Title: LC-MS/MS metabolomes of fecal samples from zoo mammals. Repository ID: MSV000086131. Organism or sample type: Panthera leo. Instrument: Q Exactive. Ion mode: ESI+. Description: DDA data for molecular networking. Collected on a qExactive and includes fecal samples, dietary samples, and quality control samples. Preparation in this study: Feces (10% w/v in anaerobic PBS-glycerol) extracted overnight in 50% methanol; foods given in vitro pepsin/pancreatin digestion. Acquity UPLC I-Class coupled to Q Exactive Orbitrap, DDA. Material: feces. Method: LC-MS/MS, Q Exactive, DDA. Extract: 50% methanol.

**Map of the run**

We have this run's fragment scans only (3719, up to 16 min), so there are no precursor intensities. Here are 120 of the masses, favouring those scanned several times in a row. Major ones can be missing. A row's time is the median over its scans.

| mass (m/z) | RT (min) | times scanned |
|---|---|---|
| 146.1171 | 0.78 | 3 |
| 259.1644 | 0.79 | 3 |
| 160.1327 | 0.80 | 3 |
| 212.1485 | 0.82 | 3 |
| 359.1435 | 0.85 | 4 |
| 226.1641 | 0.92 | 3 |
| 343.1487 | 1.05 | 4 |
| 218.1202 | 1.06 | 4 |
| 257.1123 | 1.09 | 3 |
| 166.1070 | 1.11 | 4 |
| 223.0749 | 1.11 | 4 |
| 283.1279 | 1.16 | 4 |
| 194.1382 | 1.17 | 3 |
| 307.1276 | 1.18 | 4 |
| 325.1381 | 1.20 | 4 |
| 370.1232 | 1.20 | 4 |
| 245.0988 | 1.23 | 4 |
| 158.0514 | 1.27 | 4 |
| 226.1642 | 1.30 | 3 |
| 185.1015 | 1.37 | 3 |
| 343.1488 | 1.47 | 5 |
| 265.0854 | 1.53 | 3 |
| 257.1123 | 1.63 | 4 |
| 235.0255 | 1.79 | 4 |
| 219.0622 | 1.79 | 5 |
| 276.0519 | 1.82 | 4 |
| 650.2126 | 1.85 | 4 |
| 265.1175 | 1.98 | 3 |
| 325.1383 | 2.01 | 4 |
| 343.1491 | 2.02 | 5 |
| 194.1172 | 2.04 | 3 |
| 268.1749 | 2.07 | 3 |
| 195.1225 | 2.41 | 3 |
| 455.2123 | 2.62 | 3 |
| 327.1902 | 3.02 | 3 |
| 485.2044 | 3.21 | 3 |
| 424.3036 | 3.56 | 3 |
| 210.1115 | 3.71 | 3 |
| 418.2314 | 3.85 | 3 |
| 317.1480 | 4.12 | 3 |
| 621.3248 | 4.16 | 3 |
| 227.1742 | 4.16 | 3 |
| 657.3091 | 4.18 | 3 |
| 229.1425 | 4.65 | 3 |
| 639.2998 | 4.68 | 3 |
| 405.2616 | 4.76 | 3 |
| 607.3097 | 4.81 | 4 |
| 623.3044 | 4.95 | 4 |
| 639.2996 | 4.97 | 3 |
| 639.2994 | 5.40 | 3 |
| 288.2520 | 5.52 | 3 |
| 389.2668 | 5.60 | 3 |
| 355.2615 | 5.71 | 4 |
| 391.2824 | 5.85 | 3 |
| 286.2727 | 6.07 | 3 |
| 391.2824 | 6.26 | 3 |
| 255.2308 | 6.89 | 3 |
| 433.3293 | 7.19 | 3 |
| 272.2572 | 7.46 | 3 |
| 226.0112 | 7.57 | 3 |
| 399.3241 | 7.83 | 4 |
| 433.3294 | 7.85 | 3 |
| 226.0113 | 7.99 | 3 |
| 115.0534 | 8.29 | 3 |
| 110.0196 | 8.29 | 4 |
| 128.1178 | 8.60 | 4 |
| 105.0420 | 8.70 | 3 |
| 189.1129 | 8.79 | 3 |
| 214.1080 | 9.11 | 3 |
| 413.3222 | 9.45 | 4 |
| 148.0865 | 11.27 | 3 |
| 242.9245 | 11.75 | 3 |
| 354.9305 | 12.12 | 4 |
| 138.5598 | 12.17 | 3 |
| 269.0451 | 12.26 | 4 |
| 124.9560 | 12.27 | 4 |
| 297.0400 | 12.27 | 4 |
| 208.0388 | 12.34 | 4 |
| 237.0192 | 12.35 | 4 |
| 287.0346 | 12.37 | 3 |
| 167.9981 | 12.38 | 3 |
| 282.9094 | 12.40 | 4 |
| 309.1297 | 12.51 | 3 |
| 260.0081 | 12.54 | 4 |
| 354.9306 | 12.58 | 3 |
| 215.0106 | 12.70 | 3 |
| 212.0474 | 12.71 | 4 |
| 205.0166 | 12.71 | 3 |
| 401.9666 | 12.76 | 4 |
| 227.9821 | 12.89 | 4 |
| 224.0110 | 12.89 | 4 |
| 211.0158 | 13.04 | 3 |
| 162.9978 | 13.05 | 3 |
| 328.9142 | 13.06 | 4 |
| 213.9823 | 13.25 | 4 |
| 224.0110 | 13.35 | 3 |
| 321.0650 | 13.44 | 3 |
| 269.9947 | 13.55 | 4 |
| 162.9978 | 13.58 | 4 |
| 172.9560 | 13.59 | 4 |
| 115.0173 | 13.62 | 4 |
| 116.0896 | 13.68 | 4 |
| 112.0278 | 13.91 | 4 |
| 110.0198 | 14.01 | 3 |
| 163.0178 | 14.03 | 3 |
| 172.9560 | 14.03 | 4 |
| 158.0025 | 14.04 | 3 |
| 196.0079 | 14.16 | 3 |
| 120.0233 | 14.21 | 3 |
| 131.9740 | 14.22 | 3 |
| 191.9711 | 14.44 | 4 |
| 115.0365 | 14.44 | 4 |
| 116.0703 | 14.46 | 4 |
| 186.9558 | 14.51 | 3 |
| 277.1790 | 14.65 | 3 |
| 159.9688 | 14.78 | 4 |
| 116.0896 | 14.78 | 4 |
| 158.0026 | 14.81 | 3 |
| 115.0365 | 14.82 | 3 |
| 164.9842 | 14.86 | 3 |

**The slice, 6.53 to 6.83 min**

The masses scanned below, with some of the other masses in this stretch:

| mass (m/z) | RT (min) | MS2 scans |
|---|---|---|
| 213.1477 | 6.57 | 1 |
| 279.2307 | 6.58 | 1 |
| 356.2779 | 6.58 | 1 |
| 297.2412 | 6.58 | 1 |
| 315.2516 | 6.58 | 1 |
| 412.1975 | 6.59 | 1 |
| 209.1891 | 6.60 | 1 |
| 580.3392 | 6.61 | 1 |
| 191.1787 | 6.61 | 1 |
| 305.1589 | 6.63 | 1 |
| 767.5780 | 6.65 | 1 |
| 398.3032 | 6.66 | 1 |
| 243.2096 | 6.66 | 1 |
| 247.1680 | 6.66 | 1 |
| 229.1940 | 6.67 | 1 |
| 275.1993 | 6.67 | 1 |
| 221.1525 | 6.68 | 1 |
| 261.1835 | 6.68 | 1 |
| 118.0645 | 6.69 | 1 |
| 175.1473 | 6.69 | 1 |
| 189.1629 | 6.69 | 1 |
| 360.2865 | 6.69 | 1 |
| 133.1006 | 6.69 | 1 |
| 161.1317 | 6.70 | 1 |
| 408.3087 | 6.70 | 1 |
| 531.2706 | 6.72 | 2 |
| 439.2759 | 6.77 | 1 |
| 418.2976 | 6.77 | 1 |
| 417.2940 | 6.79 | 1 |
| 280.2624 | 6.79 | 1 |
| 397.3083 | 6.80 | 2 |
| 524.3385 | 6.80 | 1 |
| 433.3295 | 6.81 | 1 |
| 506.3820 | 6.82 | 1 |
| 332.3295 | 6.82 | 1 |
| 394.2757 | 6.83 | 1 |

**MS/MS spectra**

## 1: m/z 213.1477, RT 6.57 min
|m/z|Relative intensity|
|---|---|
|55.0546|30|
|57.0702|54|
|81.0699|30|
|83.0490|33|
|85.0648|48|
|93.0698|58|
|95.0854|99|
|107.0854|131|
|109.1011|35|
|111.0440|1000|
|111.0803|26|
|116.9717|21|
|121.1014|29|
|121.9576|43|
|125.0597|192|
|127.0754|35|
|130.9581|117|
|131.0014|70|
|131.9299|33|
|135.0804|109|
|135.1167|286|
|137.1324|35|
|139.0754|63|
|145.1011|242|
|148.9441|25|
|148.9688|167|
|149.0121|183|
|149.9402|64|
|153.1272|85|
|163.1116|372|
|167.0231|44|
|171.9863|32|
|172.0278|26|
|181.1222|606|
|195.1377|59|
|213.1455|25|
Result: The ion is C12H21O3+. Estimated probability 1.00.
Fragment ions: 57.0702 C4H9+; 85.0648 C5H9O+; 93.0698 C7H9+; 95.0854 C7H11+; 107.0854 C8H11+; 111.0440 C6H7O2+; 125.0597 C7H9O2+ (loss of C5H12O); 135.0804 C9H11O+; 135.1167 C10H15+ (loss of C2H6O3); 139.0754 C8H11O2+ (loss of C4H10O); 145.1011 C11H13+; 153.1272 C10H17O+ (loss of C2H4O2); 163.1116 C11H15O+; 181.1222 C11H17O2+ (loss of CH4O); 195.1377 C12H19O2+ (loss of H2O)

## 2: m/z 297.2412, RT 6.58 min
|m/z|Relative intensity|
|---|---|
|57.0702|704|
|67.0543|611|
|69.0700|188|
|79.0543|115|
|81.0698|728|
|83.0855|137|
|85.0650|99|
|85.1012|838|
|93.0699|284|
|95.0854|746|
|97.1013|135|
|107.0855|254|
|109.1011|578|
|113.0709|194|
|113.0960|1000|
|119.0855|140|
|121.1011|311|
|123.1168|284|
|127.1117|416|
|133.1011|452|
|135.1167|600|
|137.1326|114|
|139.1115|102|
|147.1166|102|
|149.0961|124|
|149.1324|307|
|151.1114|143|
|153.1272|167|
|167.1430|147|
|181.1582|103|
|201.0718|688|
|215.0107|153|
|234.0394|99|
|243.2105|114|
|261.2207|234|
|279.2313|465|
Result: The ion is C18H33O3+. Estimated probability 1.00.
Fragment ions: 57.0702 C4H9+; 67.0543 C5H7+; 69.0700 C5H9+; 79.0543 C6H7+; 81.0698 C6H9+; 83.0855 C6H11+; 85.0650 C5H9O+; 85.1012 C6H13+; 93.0699 C7H9+; 95.0854 C7H11+; 97.1013 C7H13+; 107.0855 C8H11+; 109.1011 C8H13+; 113.0960 C7H13O+; 119.0855 C9H11+; 121.1011 C9H13+; 123.1168 C9H15+; 127.1117 C8H15O+; 133.1011 C10H13+; 135.1167 C10H15+; 137.1326 C10H17+; 139.1115 C9H15O+; 147.1166 C11H15+; 149.0961 C10H13O+; 149.1324 C11H17+; 151.1114 C10H15O+; 153.1272 C10H17O+; 167.1430 C11H19O+; 181.1582 C12H21O+; 243.2105 C18H27+ (loss of 3 H2O); 261.2207 C18H29O+ (loss of 2 H2O); 279.2313 C18H31O2+ (loss of H2O)

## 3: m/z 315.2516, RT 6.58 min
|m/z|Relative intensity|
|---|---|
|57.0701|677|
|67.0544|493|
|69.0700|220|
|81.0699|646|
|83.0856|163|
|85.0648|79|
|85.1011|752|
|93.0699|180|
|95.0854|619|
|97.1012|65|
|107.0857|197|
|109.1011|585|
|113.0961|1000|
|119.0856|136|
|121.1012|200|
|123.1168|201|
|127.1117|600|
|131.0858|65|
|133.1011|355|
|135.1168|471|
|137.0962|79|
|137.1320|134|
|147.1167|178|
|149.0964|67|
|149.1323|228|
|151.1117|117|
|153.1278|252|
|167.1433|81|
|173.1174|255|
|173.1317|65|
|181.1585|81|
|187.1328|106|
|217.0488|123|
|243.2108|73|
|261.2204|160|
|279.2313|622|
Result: A weak lead: FA 18:1;O2, C18H34O4, [M+H]+. Estimated probability 0.67.
Fragment ions: 57.0701 C4H9+; 67.0544 C5H7+; 69.0700 C5H9+; 81.0699 C6H9+; 83.0856 C6H11+; 85.0648 C5H9O+; 85.1011 C6H13+; 93.0699 C7H9+; 95.0854 C7H11+; 97.1012 C7H13+; 107.0857 C8H11+; 109.1011 C8H13+; 113.0961 C7H13O+; 119.0856 C9H11+; 121.1012 C9H13+; 123.1168 C9H15+; 127.1117 C8H15O+; 131.0858 C10H11+; 133.1011 C10H13+; 135.1168 C10H15+; 137.0962 C9H13O+; 137.1320 C10H17+; 147.1167 C11H15+; 149.0964 C10H13O+; 149.1323 C11H17+; 151.1117 C10H15O+; 153.1278 C10H17O+; 167.1433 C11H19O+; 173.1174 C9H17O3+; 173.1317 C13H17+; 181.1585 C12H21O+; 187.1328 C10H19O3+; 243.2108 C18H27+; 261.2204 C18H29O+ (loss of 3 H2O); 279.2313 C18H31O2+ (loss of 2 H2O)

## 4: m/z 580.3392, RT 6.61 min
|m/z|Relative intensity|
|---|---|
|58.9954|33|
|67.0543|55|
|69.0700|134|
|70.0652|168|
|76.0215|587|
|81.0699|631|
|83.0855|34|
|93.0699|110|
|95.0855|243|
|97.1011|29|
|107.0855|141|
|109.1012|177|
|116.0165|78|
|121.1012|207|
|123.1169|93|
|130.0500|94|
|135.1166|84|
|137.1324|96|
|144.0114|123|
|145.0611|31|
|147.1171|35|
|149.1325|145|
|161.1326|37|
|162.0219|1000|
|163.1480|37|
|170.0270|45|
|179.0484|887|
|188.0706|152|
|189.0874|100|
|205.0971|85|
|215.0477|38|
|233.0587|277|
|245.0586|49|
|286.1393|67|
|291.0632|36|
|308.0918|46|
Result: Best ion formula, uncertain: C30H50N3O6S+. Estimated probability 0.89. Class: Carboxylic acids and derivatives.
Fragment ions: 67.0543 C5H7+; 69.0700 C5H9+; 70.0652 C4H8N+; 76.0215 C2H6NS+; 81.0699 C6H9+; 93.0699 C7H9+; 95.0855 C7H11+; 107.0855 C8H11+; 109.1012 C8H13+; 116.0165 C4H6NOS+; 121.1012 C9H13+; 123.1169 C9H15+; 130.0500 C5H8NO3+; 135.1166 C10H15+; 137.1324 C10H17+; 144.0114 C5H6NO2S+; 149.1325 C11H17+; 162.0219 C5H8NO3S+; 170.0270 C7H8NO2S+; 188.0706 C11H10NO2+; 189.0874 C7H13N2O4+; 205.0971 C11H13N2O2+; 245.0586 C9H13N2O4S+; 286.1393 C12H20N3O5+

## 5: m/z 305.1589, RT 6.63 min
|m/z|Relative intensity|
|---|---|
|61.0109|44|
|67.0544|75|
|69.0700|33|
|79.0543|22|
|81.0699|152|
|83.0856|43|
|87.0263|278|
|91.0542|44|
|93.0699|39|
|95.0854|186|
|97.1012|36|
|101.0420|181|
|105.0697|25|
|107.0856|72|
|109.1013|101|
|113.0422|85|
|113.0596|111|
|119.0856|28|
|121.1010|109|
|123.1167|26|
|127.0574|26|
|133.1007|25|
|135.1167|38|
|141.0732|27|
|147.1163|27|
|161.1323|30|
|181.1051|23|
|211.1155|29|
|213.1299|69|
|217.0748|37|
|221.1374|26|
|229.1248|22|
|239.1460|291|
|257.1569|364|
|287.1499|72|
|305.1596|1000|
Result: Losses from the precursor: H2O to 287.1499, CH4S to 257.1569. Formula candidates: C15H29O2S2+ 0.57. If C15H29O2S2+: assigned ions: 287.1499 C15H27OS2+, 257.1569 C14H25O2S+, 239.1460 C14H23OS+, 229.1248 C12H21O2S+, 213.1299 C12H21OS+, 211.1155 C12H19OS+, 181.1051 C11H17S+, 161.1323 C12H17+, 147.1163 C11H15+, 141.0732 C8H13S+, 135.1167 C10H15+, 133.1007 C10H13+, 127.0574 C7H11S+, 123.1167 C9H15+, 121.1010 C9H13+, 119.0856 C9H11+, 113.0596 C6H9O2+, 113.0422 C6H9S+, 109.1013 C8H13+, 107.0856 C8H11+, 105.0697 C8H9+, 101.0420 C5H9S+, 97.1012 C7H13+, 95.0854 C7H11+, 93.0699 C7H9+, 91.0542 C7H7+, 87.0263 C4H7S+, 83.0856 C6H11+, 81.0699 C6H9+, 79.0543 C6H7+, 69.0700 C5H9+, 67.0544 C5H7+, 61.0109 C2H5S+.

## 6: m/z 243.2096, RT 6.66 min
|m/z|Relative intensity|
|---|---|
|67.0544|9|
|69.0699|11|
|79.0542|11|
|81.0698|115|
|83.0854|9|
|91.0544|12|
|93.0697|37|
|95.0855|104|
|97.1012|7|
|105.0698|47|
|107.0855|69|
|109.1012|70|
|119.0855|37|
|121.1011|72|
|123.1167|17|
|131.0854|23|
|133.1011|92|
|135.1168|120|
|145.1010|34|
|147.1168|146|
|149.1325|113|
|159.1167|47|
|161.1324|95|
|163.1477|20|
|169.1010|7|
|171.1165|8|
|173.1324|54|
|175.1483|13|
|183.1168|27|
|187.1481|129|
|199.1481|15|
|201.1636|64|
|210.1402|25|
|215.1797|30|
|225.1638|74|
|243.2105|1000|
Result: The ion is C18H27+. Estimated probability 1.00.
Fragment ions: 67.0544 C5H7+; 69.0699 C5H9+; 79.0542 C6H7+; 81.0698 C6H9+; 83.0854 C6H11+; 91.0544 C7H7+; 93.0697 C7H9+; 95.0855 C7H11+; 97.1012 C7H13+; 105.0698 C8H9+; 107.0855 C8H11+; 109.1012 C8H13+; 119.0855 C9H11+; 121.1011 C9H13+; 123.1167 C9H15+; 131.0854 C10H11+; 133.1011 C10H13+; 135.1168 C10H15+; 145.1010 C11H13+ (loss of C7H14); 147.1168 C11H15+ (loss of C7H12); 149.1325 C11H17+ (loss of C7H10); 159.1167 C12H15+ (loss of C6H12); 161.1324 C12H17+ (loss of C6H10); 163.1477 C12H19+ (loss of C6H8); 171.1165 C13H15+ (loss of C5H12); 173.1324 C13H17+ (loss of C5H10); 175.1483 C13H19+ (loss of C5H8); 187.1481 C14H19+ (loss of C4H8); 199.1481 C15H19+ (loss of C3H8); 201.1636 C15H21+ (loss of C3H6); 215.1797 C16H23+ (loss of C2H4); 243.2105 C18H27+ precursor

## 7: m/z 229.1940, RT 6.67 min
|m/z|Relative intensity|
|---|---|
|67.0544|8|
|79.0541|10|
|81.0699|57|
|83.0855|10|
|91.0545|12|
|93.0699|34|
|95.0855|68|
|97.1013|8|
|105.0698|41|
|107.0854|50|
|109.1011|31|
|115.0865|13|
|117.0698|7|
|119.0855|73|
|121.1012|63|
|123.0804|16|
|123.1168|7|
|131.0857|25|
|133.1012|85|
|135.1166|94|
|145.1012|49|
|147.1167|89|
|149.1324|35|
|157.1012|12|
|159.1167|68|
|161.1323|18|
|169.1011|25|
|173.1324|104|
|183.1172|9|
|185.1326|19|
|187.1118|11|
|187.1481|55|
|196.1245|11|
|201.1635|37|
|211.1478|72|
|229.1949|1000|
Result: The ion is C17H25+. Estimated probability 0.98.
Fragment ions: 67.0544 C5H7+; 79.0541 C6H7+; 81.0699 C6H9+; 83.0855 C6H11+; 91.0545 C7H7+; 93.0699 C7H9+; 95.0855 C7H11+; 97.1013 C7H13+; 105.0698 C8H9+; 107.0854 C8H11+; 109.1011 C8H13+; 117.0698 C9H9+; 119.0855 C9H11+; 121.1012 C9H13+; 123.1168 C9H15+; 131.0857 C10H11+ (loss of C7H14); 133.1012 C10H13+ (loss of C7H12); 135.1166 C10H15+ (loss of C7H10); 145.1012 C11H13+ (loss of C6H12); 147.1167 C11H15+ (loss of C6H10); 149.1324 C11H17+ (loss of C6H8); 157.1012 C12H13+ (loss of C5H12); 159.1167 C12H15+ (loss of C5H10); 161.1323 C12H17+ (loss of C5H8); 173.1324 C13H17+ (loss of C4H8); 185.1326 C14H17+ (loss of C3H8); 187.1481 C14H19+ (loss of C3H6); 201.1635 C15H21+ (loss of C2H4); 229.1949 C17H25+ precursor

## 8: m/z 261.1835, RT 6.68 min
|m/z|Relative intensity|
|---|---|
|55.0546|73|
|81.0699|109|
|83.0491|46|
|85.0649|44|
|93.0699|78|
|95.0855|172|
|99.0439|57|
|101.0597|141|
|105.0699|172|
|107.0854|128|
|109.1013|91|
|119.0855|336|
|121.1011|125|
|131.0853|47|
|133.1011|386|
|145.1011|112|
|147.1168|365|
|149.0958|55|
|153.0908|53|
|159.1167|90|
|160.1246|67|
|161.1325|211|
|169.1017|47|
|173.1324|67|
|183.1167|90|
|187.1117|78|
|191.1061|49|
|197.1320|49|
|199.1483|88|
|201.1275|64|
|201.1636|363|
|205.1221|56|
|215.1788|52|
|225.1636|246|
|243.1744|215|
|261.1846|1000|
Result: The ion is C17H25O2+. Estimated probability 1.00.
Fragment ions: 55.0546 C4H7+; 81.0699 C6H9+; 83.0491 C5H7O+; 85.0649 C5H9O+; 93.0699 C7H9+; 95.0855 C7H11+; 99.0439 C5H7O2+; 101.0597 C5H9O2+; 105.0699 C8H9+; 107.0854 C8H11+; 109.1013 C8H13+; 119.0855 C9H11+; 121.1011 C9H13+; 131.0853 C10H11+; 133.1011 C10H13+; 145.1011 C11H13+; 147.1168 C11H15+; 149.0958 C10H13O+; 153.0908 C9H13O2+; 159.1167 C12H15+; 160.1246 C12H16+•; 161.1325 C12H17+; 173.1324 C13H17+ (loss of C4H8O2); 183.1167 C14H15+; 187.1117 C13H15O+ (loss of C4H10O); 191.1061 C12H15O2+ (loss of C5H10); 197.1320 C15H17+; 199.1483 C15H19+ (loss of C2H6O2); 201.1275 C14H17O+ (loss of C3H8O); 201.1636 C15H21+ (loss of C2H4O2); 205.1221 C13H17O2+ (loss of C4H8); 215.1788 C16H23+ (loss of CH2O2); 225.1636 C17H21+ (loss of 2 H2O); 243.1744 C17H23O+ (loss of H2O); 261.1846 C17H25O2+ precursor

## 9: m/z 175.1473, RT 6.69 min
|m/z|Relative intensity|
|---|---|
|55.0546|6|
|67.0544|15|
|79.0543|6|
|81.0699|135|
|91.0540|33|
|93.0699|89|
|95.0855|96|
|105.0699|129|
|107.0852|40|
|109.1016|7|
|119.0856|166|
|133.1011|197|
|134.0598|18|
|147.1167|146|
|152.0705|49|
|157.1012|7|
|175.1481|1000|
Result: The ion is C13H19+. Estimated probability 1.00.
Fragment ions: 67.0544 C5H7+; 81.0699 C6H9+ (loss of C7H10); 91.0540 C7H7+ (loss of C6H12); 93.0699 C7H9+ (loss of C6H10); 95.0855 C7H11+ (loss of C6H8); 105.0699 C8H9+ (loss of C5H10); 107.0852 C8H11+ (loss of C5H8); 119.0856 C9H11+ (loss of C4H8); 133.1011 C10H13+ (loss of C3H6); 147.1167 C11H15+ (loss of C2H4); 175.1481 C13H19+ precursor

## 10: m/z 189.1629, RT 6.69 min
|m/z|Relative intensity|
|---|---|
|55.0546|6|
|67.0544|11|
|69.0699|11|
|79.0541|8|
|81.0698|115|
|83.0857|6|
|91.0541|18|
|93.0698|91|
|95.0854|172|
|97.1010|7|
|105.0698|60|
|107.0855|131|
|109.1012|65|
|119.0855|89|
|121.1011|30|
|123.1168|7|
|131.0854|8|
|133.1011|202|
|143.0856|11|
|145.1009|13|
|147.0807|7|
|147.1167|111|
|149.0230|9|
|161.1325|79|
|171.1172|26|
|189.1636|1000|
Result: The ion is C14H21+. Estimated probability 1.00.
Fragment ions: 67.0544 C5H7+; 69.0699 C5H9+; 81.0698 C6H9+; 91.0541 C7H7+ (loss of C7H14); 93.0698 C7H9+ (loss of C7H12); 95.0854 C7H11+ (loss of C7H10); 105.0698 C8H9+ (loss of C6H12); 107.0855 C8H11+ (loss of C6H10); 109.1012 C8H13+ (loss of C6H8); 119.0855 C9H11+ (loss of C5H10); 121.1011 C9H13+ (loss of C5H8); 133.1011 C10H13+ (loss of C4H8); 145.1009 C11H13+ (loss of C3H8); 147.1167 C11H15+ (loss of C3H6); 161.1325 C12H17+ (loss of C2H4); 189.1636 C14H21+ precursor

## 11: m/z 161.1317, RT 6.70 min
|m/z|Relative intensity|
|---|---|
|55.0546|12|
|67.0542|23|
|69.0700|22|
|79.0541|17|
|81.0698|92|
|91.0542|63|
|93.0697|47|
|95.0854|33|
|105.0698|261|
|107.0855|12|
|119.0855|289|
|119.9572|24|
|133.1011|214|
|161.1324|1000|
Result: The ion is C12H17+. Estimated probability 0.99.
Fragment ions: 55.0546 C4H7+; 67.0542 C5H7+ (loss of C7H10); 69.0700 C5H9+ (loss of C7H8); 79.0541 C6H7+ (loss of C6H10); 81.0698 C6H9+ (loss of C6H8); 91.0542 C7H7+ (loss of C5H10); 93.0697 C7H9+ (loss of C5H8); 95.0854 C7H11+ (loss of C5H6); 105.0698 C8H9+ (loss of C4H8); 107.0855 C8H11+ (loss of C4H6); 119.0855 C9H11+ (loss of C3H6); 133.1011 C10H13+ (loss of C2H4); 161.1324 C12H17+ precursor

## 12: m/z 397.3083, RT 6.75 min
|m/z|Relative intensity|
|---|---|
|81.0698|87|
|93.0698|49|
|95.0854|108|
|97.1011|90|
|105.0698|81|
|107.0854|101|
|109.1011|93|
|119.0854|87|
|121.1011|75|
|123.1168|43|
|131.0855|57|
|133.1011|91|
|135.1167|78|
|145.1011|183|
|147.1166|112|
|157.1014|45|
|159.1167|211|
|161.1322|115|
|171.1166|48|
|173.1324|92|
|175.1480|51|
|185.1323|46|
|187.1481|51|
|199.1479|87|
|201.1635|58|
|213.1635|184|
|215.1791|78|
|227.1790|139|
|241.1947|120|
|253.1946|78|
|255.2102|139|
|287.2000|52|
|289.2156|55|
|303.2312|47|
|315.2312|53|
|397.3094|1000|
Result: The ion is C27H41O2+. Estimated probability 1.00. Class: Steroids and steroid derivatives.
Fragment ions: 81.0698 C6H9+; 93.0698 C7H9+; 95.0854 C7H11+; 97.1011 C7H13+; 105.0698 C8H9+; 107.0854 C8H11+; 109.1011 C8H13+; 119.0854 C9H11+; 121.1011 C9H13+; 123.1168 C9H15+; 131.0855 C10H11+; 133.1011 C10H13+; 135.1167 C10H15+; 145.1011 C11H13+; 147.1166 C11H15+; 157.1014 C12H13+; 159.1167 C12H15+; 161.1322 C12H17+; 171.1166 C13H15+; 173.1324 C13H17+; 175.1480 C13H19+; 185.1323 C14H17+; 187.1481 C14H19+; 199.1479 C15H19+; 201.1635 C15H21+; 213.1635 C16H21+; 215.1791 C16H23+; 227.1790 C17H23+; 241.1947 C18H25+; 253.1946 C19H25+; 255.2102 C19H27+; 287.2000 C19H27O2+; 289.2156 C19H29O2+; 303.2312 C20H31O2+ (loss of C7H10); 315.2312 C21H31O2+ (loss of C6H10); 397.3094 C27H41O2+ precursor

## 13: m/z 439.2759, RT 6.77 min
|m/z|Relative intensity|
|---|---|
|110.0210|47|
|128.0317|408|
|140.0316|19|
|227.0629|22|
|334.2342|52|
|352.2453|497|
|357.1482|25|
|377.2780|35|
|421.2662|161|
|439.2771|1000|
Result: Likely formula C21H40N2O6 ([M+Na]+, ion C21H40N2NaO6+). Estimated probability 0.99. Class: Carboxylic acids and derivatives.
Fragment ions: 110.0210 C3H5NNaO2+; 128.0317 C3H7NNaO3+; 227.0629 C7H12N2NaO5+; 334.2342 C18H33NNaO3+; 352.2453 C18H35NNaO4+ (loss of C3H5NO2); 377.2780 C20H38N2NaO3+ (loss of CH2O3); 421.2662 C21H38N2NaO5+ (loss of H2O); 439.2771 C21H40N2NaO6+ precursor
Chance of each structure for C21H40N2O6 [M+Na]+: CCCCCCCCCCCCCC(O)CC(=O)NCC(=O)NC(CO)C(=O)O (in silico) 0.07; CC(C)CCCCCCCCCCC(O)CC(=O)NCC(=O)NC(CO)C(=O)O (in silico) 0.05; something else 0.88

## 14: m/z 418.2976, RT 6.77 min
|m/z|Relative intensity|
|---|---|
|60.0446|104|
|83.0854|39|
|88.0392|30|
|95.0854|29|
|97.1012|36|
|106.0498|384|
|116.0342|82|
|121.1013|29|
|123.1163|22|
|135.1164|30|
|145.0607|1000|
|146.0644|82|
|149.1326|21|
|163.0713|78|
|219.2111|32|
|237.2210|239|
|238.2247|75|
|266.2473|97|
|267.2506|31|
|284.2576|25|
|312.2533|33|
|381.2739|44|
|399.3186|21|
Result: Best ion formula, uncertain: C21H41N2O6+. What was isolated is the M+1 isotope of that ion. Estimated probability 0.50.

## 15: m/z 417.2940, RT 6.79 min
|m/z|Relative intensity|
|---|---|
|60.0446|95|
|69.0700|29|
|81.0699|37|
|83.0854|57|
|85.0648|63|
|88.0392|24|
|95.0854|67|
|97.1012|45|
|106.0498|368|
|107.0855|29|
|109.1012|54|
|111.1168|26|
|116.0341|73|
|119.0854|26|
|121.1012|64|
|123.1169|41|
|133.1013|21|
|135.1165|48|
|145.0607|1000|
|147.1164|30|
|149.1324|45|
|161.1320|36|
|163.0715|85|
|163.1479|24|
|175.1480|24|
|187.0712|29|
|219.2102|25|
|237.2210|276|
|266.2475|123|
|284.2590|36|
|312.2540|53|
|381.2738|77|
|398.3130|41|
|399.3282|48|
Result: Appears at about the same time as scan 13, and the two masses fit one molecule, C21H40N2O6, as [M+Na]+ there and [M+H]+ here. That would make the ion C21H41N2O6+.
Fragment ions: 60.0446 C2H6NO+; 83.0854 C6H11+; 85.0648 C5H9O+; 95.0854 C7H11+; 97.1012 C7H13+; 106.0498 C3H8NO3+; 109.1012 C8H13+; 116.0341 C4H6NO3+; 121.1012 C9H13+; 123.1169 C9H15+; 135.1165 C10H15+; 145.0607 C5H9N2O3+; 149.1324 C11H17+; 163.0715 C5H11N2O4+; 237.2210 C16H29O+; 266.2475 C17H32NO+; 312.2540 C18H34NO3+; 381.2738 C21H37N2O4+ (loss of 2 H2O)
Chance of each structure for C21H40N2O6 [M+H]+: CCCCCCCCCCCCCC(O)CC(=O)NCC(=O)NC(CO)C(=O)O (in silico) 0.15; CC(C)CCCCCCCCCCC(O)CC(=O)NCC(=O)NC(CO)C(=O)O (in silico) 0.06; something else 0.79

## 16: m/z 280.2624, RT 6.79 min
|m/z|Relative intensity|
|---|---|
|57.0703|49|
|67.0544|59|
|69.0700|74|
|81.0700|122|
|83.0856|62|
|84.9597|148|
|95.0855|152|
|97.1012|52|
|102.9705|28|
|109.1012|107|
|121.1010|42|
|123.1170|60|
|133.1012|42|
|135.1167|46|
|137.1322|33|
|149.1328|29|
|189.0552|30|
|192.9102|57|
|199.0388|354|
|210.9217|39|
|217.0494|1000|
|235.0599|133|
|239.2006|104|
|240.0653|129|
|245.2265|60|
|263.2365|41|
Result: Best ion formula, uncertain: C18H34NO+. This ion alone may not settle the call. Much of the strong signal is not assigned to this ion.

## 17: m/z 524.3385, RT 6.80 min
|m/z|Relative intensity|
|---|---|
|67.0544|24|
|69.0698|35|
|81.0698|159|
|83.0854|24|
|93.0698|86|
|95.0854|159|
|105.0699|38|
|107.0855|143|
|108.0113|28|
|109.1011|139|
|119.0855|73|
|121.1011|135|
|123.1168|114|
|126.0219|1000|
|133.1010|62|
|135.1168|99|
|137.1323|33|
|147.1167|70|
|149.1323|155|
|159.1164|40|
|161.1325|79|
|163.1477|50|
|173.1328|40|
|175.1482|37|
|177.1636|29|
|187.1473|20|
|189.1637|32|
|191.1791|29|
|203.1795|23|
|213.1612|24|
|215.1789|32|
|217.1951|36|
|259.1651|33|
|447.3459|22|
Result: The ion is C29H50NO5S+. Estimated probability 1.00. Class: Steroids and steroid derivatives.
Fragment ions: 81.0698 C6H9+; 93.0698 C7H9+; 95.0854 C7H11+; 107.0855 C8H11+; 109.1011 C8H13+; 119.0855 C9H11+; 121.1011 C9H13+; 123.1168 C9H15+; 126.0219 C2H8NO3S+; 133.1010 C10H13+; 135.1168 C10H15+; 147.1167 C11H15+; 149.1323 C11H17+; 159.1164 C12H15+; 161.1325 C12H17+; 163.1477 C12H19+; 173.1328 C13H17+

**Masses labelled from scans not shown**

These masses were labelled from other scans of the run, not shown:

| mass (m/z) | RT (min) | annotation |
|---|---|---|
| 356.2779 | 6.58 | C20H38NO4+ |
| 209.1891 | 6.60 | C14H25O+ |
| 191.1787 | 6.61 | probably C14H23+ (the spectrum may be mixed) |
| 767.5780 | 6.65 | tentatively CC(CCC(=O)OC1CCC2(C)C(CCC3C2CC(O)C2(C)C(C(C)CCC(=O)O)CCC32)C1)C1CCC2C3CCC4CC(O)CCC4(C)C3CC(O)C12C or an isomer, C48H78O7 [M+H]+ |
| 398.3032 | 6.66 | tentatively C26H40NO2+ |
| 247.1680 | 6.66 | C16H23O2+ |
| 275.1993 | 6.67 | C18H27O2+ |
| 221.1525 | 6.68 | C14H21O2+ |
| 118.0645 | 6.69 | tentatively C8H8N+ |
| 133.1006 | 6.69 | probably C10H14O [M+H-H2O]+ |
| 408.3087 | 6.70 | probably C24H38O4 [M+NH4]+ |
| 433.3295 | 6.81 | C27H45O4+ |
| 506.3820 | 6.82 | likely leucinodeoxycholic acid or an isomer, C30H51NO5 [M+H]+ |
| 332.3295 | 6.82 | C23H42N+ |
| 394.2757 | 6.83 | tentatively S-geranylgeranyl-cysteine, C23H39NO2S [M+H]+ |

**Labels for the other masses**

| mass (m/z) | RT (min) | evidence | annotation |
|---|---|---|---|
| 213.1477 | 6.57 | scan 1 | C12H21O3+ |
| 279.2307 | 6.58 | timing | probably [M+H-2H2O]+ of the molecule that gives 315.2516 (tentatively FA 18:1;O2) |
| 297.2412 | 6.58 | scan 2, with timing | probably [M+H-H2O]+ of the molecule that gives 315.2516 (tentatively FA 18:1;O2) |
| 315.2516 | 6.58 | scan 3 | tentatively FA 18:1;O2, C18H34O4 [M+H]+ |
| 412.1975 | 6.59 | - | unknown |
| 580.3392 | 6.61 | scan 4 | tentatively C30H50N3O6S+ |
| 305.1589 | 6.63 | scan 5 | unknown |
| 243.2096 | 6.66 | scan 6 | C18H27+ |
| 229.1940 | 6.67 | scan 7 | C17H25+ |
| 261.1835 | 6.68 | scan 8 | C17H25O2+ |
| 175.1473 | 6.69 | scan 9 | C13H19+ |
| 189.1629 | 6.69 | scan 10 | C14H21+ |
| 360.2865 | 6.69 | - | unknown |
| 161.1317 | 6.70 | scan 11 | C12H17+ |
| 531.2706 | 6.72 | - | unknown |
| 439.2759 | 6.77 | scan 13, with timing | probably [M+Na]+ of the molecule that gives 417.2940 (C21H40N2O6) |
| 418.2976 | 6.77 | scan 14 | perhaps an isotope peak of C21H41N2O6+ |
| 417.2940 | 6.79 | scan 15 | probably C21H40N2O6 [M+H]+ |
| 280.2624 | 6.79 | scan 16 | tentatively C18H34NO+ (the spectrum may be mixed) |
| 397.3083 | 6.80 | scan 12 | C27H41O2+ |
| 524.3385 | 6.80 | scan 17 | C29H50NO5S+ |

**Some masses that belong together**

- At 6.58 min, 3 masses probably come from one molecule, tentatively FA 18:1;O2 (C18H34O4): 315.2516 [M+H]+, 297.2412 [M+H-H2O]+ and 279.2307 [M+H-2H2O]+.
- At 6.79 min, 2 masses probably come from one molecule, C21H40N2O6: 417.2940 [M+H]+ and 439.2759 [M+Na]+.